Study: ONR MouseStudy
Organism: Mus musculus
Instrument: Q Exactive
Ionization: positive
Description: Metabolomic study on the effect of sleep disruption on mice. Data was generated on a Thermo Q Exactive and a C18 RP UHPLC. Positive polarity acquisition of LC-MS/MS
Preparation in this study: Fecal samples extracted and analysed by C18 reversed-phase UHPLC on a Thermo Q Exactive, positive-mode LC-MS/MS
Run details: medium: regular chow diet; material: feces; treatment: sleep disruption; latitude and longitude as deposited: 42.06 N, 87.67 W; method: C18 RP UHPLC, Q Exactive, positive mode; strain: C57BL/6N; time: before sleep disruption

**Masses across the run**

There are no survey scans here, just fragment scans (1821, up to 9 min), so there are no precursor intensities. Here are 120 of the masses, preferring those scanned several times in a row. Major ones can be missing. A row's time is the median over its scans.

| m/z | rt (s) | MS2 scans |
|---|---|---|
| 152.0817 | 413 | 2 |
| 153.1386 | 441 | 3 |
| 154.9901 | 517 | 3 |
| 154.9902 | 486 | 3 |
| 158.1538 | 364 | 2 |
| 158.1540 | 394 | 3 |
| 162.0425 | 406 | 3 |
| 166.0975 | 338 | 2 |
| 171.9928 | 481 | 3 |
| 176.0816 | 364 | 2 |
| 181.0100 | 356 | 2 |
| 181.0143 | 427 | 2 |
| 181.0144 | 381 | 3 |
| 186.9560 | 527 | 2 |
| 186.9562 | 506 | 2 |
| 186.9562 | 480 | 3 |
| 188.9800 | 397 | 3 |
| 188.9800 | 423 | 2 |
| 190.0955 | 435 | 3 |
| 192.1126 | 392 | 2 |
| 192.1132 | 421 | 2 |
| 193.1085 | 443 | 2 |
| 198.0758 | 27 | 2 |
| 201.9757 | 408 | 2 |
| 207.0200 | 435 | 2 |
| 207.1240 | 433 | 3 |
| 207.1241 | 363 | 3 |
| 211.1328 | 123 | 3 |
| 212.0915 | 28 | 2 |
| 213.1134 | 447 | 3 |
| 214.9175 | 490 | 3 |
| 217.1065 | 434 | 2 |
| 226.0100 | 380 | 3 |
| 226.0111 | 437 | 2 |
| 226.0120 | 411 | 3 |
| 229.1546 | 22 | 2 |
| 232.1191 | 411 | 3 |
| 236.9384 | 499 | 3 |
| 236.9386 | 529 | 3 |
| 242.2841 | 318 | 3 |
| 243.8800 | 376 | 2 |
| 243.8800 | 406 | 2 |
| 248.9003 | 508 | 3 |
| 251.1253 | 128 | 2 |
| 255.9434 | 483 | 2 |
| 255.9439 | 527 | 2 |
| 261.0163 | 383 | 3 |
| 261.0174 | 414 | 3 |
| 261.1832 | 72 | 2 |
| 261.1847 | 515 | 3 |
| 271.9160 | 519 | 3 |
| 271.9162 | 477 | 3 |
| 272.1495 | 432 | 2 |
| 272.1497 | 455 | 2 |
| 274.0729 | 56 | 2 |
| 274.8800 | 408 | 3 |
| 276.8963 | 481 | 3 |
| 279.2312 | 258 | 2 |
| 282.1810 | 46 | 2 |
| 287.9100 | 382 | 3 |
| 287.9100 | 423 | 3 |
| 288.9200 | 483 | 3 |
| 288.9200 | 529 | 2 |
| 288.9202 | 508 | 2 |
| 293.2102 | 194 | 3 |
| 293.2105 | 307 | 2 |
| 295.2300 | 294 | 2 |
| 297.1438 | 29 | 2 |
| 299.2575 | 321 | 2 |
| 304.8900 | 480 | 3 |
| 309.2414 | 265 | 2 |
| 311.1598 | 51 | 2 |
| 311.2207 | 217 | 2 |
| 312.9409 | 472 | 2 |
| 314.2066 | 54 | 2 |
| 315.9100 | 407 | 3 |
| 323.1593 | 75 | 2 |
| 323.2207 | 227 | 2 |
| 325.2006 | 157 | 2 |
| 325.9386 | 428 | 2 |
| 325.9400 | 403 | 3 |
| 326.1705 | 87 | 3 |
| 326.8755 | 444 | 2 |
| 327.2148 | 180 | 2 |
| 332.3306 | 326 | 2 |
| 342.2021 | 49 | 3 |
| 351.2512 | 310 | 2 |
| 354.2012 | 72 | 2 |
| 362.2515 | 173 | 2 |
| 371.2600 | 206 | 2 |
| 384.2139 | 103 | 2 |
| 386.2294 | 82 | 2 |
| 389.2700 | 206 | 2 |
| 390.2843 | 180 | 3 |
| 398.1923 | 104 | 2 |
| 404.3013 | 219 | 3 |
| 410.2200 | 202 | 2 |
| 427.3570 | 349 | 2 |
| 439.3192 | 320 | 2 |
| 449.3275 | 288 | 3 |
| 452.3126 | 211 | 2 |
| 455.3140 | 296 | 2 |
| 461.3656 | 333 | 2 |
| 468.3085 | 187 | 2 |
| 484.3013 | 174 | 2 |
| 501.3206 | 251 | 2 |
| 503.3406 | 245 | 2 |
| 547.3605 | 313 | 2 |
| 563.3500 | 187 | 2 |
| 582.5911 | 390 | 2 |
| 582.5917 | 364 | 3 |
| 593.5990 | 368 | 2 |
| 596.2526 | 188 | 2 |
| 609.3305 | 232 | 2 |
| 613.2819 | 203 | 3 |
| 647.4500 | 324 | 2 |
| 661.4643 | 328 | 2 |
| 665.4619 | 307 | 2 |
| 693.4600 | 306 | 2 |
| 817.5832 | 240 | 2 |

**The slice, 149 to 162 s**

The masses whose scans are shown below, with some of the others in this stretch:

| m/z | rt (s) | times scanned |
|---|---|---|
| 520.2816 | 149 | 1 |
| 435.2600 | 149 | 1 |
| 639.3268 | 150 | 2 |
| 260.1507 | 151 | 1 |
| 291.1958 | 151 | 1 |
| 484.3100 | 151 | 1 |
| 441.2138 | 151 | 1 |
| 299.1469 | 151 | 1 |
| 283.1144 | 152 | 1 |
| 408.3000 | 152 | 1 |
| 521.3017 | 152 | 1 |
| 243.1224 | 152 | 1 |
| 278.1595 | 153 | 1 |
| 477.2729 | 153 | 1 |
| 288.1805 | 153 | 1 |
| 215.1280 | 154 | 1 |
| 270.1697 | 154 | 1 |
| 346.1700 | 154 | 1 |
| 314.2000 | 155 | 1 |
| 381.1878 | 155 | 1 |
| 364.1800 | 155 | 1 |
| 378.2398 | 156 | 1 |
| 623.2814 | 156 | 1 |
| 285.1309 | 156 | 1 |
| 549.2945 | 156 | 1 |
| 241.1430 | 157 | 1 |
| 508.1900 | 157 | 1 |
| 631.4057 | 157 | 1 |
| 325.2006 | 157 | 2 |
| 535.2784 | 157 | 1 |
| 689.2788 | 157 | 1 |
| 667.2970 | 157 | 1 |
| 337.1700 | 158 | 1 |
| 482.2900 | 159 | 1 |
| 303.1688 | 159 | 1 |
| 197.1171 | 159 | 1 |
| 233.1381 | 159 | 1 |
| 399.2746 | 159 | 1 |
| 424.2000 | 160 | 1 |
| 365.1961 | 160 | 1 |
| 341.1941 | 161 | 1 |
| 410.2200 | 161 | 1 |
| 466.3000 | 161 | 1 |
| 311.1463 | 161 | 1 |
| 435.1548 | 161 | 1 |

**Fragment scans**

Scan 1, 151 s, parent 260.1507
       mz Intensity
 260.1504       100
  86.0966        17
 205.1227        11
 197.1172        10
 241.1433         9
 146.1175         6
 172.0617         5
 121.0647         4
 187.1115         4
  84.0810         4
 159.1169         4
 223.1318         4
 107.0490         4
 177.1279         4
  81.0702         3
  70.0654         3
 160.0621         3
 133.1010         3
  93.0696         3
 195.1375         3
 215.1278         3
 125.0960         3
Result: Tentative composition C12H22NO5+. A better scan would help confirm this.
Fragment ions:
  81.0702 C6H9+
  93.0696 C7H9+
  107.0490 C7H7O+
  121.0647 C8H9O+
  125.0960 C8H13O+
  133.1010 C10H13+
  172.0617 C7H10NO4+ loss of C5H12O
  197.1172 C11H17O3+ loss of CH5NO2
  215.1278 C11H19O4+ loss of CH3NO
  260.1504 precursor

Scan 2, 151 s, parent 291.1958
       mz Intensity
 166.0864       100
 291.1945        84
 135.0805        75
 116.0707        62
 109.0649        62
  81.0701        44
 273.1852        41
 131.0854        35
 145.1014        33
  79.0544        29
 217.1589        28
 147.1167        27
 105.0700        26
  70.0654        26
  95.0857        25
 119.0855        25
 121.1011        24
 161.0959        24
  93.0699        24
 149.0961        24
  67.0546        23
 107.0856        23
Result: Neutral losses: H2O to 273.1852. By mass alone: 147.1167 C11H15+, 145.1014 C11H13+, 131.0854 C10H11+, 119.0855 C9H11+, 107.0856 C8H11+, 105.0700 C8H9+, 95.0857 C7H11+, 93.0699 C7H9+, 81.0701 C6H9+, 79.0544 C6H7+, 70.0654 C4H8N+, 67.0546 C5H7+. No formula scored well. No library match.

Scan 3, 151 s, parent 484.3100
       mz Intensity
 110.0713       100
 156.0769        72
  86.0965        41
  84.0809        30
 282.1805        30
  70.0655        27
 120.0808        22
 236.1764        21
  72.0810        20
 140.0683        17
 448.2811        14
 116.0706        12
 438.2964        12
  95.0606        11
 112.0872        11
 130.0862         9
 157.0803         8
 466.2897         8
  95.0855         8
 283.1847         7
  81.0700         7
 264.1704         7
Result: By mass alone: 120.0808 C8H10N+, 116.0706 C5H10NO2+, 95.0855 C7H11+, 95.0606 C5H7N2+, 86.0965 C5H12N+, 84.0809 C5H10N+, 81.0700 C6H9+, 72.0810 C4H10N+, 70.0655 C4H8N+. No formula scored well. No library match.

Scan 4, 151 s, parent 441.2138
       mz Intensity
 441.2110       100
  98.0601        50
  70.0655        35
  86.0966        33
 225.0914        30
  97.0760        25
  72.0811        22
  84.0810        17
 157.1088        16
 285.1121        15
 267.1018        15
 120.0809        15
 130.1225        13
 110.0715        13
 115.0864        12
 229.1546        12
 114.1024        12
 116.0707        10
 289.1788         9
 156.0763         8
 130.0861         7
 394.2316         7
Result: Likely formula C23H28N4O5 ([M+H]+, ion C23H29N4O5+).
Candidates for C23H28N4O5 [M+H]+, with the chance of each:
  N=C(N)NCCCCNC(=O)C1c2cc(CCC(=O)O)ccc2OC1c1ccc(O)cc1 (in silico), p=13%
  N=C(N)NCCCCNC(=O)C1C(c2ccc(O)cc2)C(C(=O)O)C1c1ccc(O)cc1 (in silico), p=3%
  none of these, p=84%
Fragment ions:
  70.0655 C4H8N+
  72.0811 C4H10N+
  84.0810 C5H10N+
  86.0966 C5H12N+
  97.0760 C5H9N2+
  98.0601 C5H8NO+
  110.0715 C5H8N3+
  114.1024 C5H12N3+
  115.0864 C5H11N2O+
  116.0707 C5H10NO2+
  120.0809 C8H10N+
  130.0861 C6H12NO2+
  130.1225 C7H16NO+
  156.0763 C6H10N3O2+
  157.1088 C6H13N4O+
  225.0914 C15H13O2+
  229.1546 C11H21N2O3+
  267.1018 C17H15O3+
  285.1121 C17H17O4+
  441.2110 precursor

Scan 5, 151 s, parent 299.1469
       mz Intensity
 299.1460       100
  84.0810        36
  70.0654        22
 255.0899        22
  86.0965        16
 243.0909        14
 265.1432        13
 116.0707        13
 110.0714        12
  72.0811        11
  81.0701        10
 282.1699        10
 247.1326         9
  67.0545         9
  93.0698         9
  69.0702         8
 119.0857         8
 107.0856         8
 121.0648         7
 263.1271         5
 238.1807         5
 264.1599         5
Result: Neutral losses: 2 H2O to 263.1271. By mass alone: 119.0857 C9H11+, 116.0707 C5H10NO2+, 107.0856 C8H11+, 93.0698 C7H9+, 86.0965 C5H12N+, 84.0810 C5H10N+, 81.0701 C6H9+, 72.0811 C4H10N+, 70.0654 C4H8N+, 69.0702 C5H9+, 67.0545 C5H7+. No formula scored well. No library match.

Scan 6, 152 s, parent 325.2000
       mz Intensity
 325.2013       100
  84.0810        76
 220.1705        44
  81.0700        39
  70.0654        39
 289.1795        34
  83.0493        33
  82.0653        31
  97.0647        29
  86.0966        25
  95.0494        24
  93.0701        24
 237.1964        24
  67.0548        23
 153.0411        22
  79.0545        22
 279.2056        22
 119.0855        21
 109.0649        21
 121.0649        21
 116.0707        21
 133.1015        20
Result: Neutral losses: 2 H2O to 289.1795. By mass alone: 133.1015 C10H13+, 119.0855 C9H11+, 116.0707 C5H10NO2+, 93.0701 C7H9+, 86.0966 C5H12N+, 84.0810 C5H10N+, 82.0653 C5H8N+, 81.0700 C6H9+, 79.0545 C6H7+, 70.0654 C4H8N+, 67.0548 C5H7+. No formula scored well. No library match.

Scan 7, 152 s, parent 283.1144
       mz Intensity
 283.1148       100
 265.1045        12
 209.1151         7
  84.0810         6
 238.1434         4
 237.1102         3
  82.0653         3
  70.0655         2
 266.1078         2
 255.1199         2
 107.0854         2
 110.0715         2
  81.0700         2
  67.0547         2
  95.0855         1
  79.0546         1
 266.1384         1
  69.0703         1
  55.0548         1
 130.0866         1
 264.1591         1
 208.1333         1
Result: Neutral losses: H2O to 265.1045, CO to 255.1199, CH2O2 to 237.1102, C2H2O3 to 209.1151. By mass alone: 107.0854 C8H11+, 95.0855 C7H11+, 82.0653 C5H8N+, 81.0700 C6H9+, 79.0546 C6H7+, 70.0655 C4H8N+, 69.0703 C5H9+, 67.0547 C5H7+, 55.0548 C4H7+. No formula scored well. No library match.

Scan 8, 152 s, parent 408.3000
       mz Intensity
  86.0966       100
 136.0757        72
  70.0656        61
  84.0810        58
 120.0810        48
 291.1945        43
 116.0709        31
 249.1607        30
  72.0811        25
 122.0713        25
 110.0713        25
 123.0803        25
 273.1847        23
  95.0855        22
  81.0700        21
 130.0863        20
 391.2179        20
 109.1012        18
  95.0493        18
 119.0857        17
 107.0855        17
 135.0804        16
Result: By mass alone: 120.0810 C8H10N+, 119.0857 C9H11+, 116.0709 C5H10NO2+, 109.1012 C8H13+, 107.0855 C8H11+, 95.0855 C7H11+, 86.0966 C5H12N+, 84.0810 C5H10N+, 81.0700 C6H9+, 72.0811 C4H10N+, 70.0656 C4H8N+. No formula scored well. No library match.

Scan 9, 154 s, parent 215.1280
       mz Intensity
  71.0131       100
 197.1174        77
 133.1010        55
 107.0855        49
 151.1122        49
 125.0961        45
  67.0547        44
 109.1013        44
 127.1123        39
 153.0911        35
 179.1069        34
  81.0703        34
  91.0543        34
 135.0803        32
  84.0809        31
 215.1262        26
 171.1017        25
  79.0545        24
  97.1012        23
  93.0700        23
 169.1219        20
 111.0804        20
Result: Neutral losses: H2O to 197.1174, 2 H2O to 179.1069, CH2O2 to 169.1219, CH2O2 + H2O to 151.1122. By mass alone: 127.1123 C8H15O+, 109.1013 C8H13+, 107.0855 C8H11+, 97.1012 C7H13+, 93.0700 C7H9+, 84.0809 C5H10N+, 81.0703 C6H9+, 79.0545 C6H7+, 71.0131 C3H3O2+, 67.0547 C5H7+. No formula scored well. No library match.

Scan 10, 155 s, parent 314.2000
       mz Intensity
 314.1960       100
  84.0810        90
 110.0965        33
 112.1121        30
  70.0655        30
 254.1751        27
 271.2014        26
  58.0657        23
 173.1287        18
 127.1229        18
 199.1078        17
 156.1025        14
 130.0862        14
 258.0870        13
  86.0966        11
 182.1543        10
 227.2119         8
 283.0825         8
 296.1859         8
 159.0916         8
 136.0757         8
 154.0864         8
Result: By mass alone: 127.1229 C7H15N2+, 112.1121 C7H14N+, 110.0965 C7H12N+, 86.0966 C5H12N+, 84.0810 C5H10N+, 70.0655 C4H8N+, 58.0657 C3H8N+. No formula scored well. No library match.

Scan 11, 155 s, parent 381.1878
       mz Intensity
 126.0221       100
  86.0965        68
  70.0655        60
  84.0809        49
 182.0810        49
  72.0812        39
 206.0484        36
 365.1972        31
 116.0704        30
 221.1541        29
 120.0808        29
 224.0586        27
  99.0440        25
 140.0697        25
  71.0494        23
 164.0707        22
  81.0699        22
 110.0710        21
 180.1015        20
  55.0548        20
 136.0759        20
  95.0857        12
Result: By mass alone: 120.0808 C8H10N+, 116.0704 C5H10NO2+, 95.0857 C7H11+, 86.0965 C5H12N+, 84.0809 C5H10N+, 81.0699 C6H9+, 72.0812 C4H10N+, 70.0655 C4H8N+, 55.0548 C4H7+. No formula scored well. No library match.

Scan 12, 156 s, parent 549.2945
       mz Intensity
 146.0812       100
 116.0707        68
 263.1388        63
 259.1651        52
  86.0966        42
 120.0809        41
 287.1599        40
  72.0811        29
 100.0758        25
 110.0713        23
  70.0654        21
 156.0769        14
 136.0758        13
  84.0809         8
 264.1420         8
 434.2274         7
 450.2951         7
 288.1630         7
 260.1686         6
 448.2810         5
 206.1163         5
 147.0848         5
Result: Likely formula C27H40N4O8 ([M+H]+, ion C27H41N4O8+).
Fragment ions:
  70.0654 C4H8N+
  72.0811 C4H10N+
  84.0809 C5H10N+
  86.0966 C5H12N+
  100.0758 C5H10NO+
  110.0713 C5H8N3+
  116.0707 C5H10NO2+
  120.0809 C8H10N+
  136.0758 C8H10NO+
  146.0812 C6H12NO3+
  156.0769 C6H10N3O2+
  259.1651 C12H23N2O4+
  263.1388 C14H19N2O3+
  287.1599 C13H23N2O5+
  434.2274 C22H32N3O6+
  448.2810 C24H38N3O5+
  450.2951 C24H40N3O5+ loss of C3HNO3

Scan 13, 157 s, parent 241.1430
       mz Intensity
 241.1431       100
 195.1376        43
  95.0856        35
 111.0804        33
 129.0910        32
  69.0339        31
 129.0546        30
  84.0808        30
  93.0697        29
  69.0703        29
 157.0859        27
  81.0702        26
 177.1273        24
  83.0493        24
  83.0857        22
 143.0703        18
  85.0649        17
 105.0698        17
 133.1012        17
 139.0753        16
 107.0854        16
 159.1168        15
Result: Neutral losses: CH2O2 to 195.1376, CH2O2 + H2O to 177.1273, C6H10O4 to 95.0856. By mass alone: 133.1012 C10H13+, 107.0854 C8H11+, 105.0698 C8H9+, 95.0856 C7H11+, 93.0697 C7H9+, 84.0808 C5H10N+, 83.0857 C6H11+, 81.0702 C6H9+, 69.0703 C5H9+, 69.0339 C4H5O+. No formula scored well. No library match.

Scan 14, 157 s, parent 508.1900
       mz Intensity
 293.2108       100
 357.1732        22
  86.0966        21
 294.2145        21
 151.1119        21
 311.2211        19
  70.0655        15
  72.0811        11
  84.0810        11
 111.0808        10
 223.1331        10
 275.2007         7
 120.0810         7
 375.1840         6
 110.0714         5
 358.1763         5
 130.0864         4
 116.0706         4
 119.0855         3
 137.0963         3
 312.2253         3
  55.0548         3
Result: By mass alone: 120.0810 C8H10N+, 86.0966 C5H12N+, 84.0810 C5H10N+, 72.0811 C4H10N+, 70.0655 C4H8N+. No formula scored well. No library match.

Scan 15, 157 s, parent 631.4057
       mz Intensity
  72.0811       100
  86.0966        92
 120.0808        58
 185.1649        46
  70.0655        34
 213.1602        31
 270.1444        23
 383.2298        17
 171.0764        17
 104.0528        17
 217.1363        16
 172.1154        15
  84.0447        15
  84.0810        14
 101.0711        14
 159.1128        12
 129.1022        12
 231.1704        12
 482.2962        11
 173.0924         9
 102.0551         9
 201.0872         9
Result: Tentative composition C29H55N6O9+. A better scan would help confirm this.
Fragment ions:
  70.0655 C4H8N+
  72.0811 C4H10N+
  84.0447 C4H6NO+
  84.0810 C5H10N+
  86.0966 C5H12N+
  101.0711 C4H9N2O+
  102.0551 C4H8NO2+
  120.0808 C8H10N+
  129.1022 C6H13N2O+
  159.1128 C7H15N2O2+
  171.0764 C7H11N2O3+
  173.0924 C7H13N2O3+
  185.1649 C10H21N2O+
  213.1602 C11H21N2O2+
  231.1704 C11H23N2O3+
  270.1444 C12H20N3O4+
  482.2962 C23H40N5O6+

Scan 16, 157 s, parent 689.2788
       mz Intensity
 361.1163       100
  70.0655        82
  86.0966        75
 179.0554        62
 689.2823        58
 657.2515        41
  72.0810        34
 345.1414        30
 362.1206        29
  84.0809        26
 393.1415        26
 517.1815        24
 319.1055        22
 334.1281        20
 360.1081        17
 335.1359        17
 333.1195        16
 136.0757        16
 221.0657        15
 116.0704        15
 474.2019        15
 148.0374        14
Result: Tentative composition C34H42N4NaO10+.
Fragment ions:
  70.0655 C4H8N+
  72.0810 C4H10N+
  84.0809 C5H10N+
  86.0966 C5H12N+
  116.0704 C5H10NO2+
  136.0757 C8H10NO+
  148.0374 C6H7NNaO2+
  657.2515 C33H38N4NaO9+ loss of CH4O
  689.2823 precursor

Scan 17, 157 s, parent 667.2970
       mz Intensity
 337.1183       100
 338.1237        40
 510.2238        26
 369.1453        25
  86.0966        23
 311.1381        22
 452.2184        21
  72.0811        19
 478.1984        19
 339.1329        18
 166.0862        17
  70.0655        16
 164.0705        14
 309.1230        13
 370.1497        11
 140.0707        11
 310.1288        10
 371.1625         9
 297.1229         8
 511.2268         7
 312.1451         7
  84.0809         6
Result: Tentative composition C34H43N4O10+.
Fragment ions:
  70.0655 C4H8N+
  72.0811 C4H10N+
  84.0809 C5H10N+
  86.0966 C5H12N+
  140.0707 C7H10NO2+
  164.0705 C9H10NO2+
  166.0862 C9H12NO2+
  297.1229 C17H17N2O3+
  309.1230 C18H17N2O3+
  310.1288 C15H20NO6+
  311.1381 C18H19N2O3+
  312.1451 C15H22NO6+
  337.1183 C19H17N2O4+
  339.1329 C19H19N2O4+
  369.1453 C20H21N2O5+
  452.2184 C25H30N3O5+
  510.2238 C27H32N3O7+

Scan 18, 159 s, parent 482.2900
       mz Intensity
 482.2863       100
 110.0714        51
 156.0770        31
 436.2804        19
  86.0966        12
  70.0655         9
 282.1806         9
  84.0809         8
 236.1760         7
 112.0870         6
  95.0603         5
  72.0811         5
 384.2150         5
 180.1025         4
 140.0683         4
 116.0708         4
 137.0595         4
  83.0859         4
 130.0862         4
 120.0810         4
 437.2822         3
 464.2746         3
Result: By mass alone: 120.0810 C8H10N+, 116.0708 C5H10NO2+, 95.0603 C5H7N2+, 86.0966 C5H12N+, 84.0809 C5H10N+, 83.0859 C6H11+, 72.0811 C4H10N+, 70.0655 C4H8N+. No formula scored well. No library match.

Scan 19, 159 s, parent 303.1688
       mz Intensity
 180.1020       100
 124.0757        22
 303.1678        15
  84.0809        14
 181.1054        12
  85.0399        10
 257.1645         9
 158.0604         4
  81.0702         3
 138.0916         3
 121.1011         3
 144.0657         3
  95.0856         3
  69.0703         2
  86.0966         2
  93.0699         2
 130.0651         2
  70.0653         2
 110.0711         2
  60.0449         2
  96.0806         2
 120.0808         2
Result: Tentative composition C17H23N2O3+.
Fragment ions:
  84.0809 C5H10N+
  85.0399 C3H5N2O+
  124.0757 C7H10NO+
  158.0604 C10H8NO+
  180.1020 C10H14NO2+
  257.1645 C16H21N2O+ loss of CH2O2
  303.1678 precursor

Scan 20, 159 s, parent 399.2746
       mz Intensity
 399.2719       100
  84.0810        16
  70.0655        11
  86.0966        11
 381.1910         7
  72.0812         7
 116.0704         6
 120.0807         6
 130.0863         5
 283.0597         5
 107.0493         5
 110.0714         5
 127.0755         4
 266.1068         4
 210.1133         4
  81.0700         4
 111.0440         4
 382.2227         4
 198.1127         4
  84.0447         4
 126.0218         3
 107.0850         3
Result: By mass alone: 120.0807 C8H10N+, 116.0704 C5H10NO2+, 107.0850 C8H11+, 86.0966 C5H12N+, 84.0810 C5H10N+, 84.0447 C4H6NO+, 81.0700 C6H9+, 72.0812 C4H10N+, 70.0655 C4H8N+. No formula scored well. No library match.

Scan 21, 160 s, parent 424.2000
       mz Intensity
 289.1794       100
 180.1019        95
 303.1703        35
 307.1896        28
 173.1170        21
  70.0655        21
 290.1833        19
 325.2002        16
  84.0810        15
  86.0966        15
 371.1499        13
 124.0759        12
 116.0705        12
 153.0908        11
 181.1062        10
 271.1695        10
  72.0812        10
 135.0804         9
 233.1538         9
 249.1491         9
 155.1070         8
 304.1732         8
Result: By mass alone: 116.0705 C5H10NO2+, 86.0966 C5H12N+, 84.0810 C5H10N+, 72.0812 C4H10N+, 70.0655 C4H8N+. No formula scored well. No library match.

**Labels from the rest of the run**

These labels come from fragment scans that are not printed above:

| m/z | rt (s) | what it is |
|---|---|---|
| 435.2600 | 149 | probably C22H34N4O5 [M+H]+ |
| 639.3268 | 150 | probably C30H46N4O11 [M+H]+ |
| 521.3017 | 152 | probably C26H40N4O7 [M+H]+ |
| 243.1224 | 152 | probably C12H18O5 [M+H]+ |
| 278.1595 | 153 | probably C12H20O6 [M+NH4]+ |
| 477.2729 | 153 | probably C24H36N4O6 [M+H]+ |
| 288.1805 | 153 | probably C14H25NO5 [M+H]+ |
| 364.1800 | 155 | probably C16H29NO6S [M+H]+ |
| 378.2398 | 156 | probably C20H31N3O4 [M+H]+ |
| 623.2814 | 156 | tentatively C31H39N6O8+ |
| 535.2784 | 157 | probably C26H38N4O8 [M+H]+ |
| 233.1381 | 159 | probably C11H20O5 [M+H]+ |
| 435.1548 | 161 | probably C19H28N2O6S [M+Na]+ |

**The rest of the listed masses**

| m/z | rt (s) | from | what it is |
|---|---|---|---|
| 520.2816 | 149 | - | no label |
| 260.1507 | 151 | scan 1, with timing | probably [M+NH4]+ of the molecule that gives 243.1224 (C12H18O5) |
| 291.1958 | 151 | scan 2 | no label |
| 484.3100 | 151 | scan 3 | no label |
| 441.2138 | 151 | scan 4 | probably C23H28N4O5 [M+H]+ |
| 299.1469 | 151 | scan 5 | no label |
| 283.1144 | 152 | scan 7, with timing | probably [M+Na]+ of the molecule that gives 278.1595 (C12H20O6) |
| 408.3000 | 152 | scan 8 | no label |
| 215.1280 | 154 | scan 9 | no label |
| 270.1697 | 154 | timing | probably [M+H-H2O]+ of the molecule that gives 288.1805 (C14H25NO5) |
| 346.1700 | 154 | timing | probably [M+H-H2O]+ of the molecule that gives 364.1800 (C16H29NO6S) |
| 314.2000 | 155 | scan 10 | no label |
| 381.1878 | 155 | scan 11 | no label |
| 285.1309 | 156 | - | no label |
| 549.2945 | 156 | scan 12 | probably C27H40N4O8 [M+H]+ |
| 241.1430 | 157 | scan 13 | no label |
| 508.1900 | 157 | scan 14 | no label |
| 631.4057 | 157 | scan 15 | tentatively C29H55N6O9+ |
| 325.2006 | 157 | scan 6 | no label |
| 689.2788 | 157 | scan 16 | tentatively C34H42N4NaO10+ |
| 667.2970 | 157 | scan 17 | tentatively C34H43N4O10+ |
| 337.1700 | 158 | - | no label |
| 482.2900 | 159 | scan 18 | no label |
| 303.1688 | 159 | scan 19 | tentatively C17H23N2O3+ |
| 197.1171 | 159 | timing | probably [M+H-2H2O]+ of the molecule that gives 233.1381 (C11H20O5) |
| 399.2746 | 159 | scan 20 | no label |
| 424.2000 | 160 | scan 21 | no label |
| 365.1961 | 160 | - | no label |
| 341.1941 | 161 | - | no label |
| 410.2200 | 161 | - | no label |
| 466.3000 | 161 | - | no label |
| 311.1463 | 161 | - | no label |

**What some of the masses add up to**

- At 152 s, 2 masses probably come from one molecule, C12H18O5: 243.1224 [M+H]+ and 260.1507 [M+NH4]+.
- At 153 s, 2 masses probably come from one molecule, C12H20O6: 278.1595 [M+NH4]+ and 283.1144 [M+Na]+.
- At 153 s, 2 masses probably come from one molecule, C14H25NO5: 288.1805 [M+H]+ and 270.1697 [M+H-H2O]+.
- At 155 s, 2 masses probably come from one molecule, C16H29NO6S: 364.1800 [M+H]+ and 346.1700 [M+H-H2O]+.
- At 159 s, 2 masses probably come from one molecule, C11H20O5: 233.1381 [M+H]+ and 197.1171 [M+H-2H2O]+.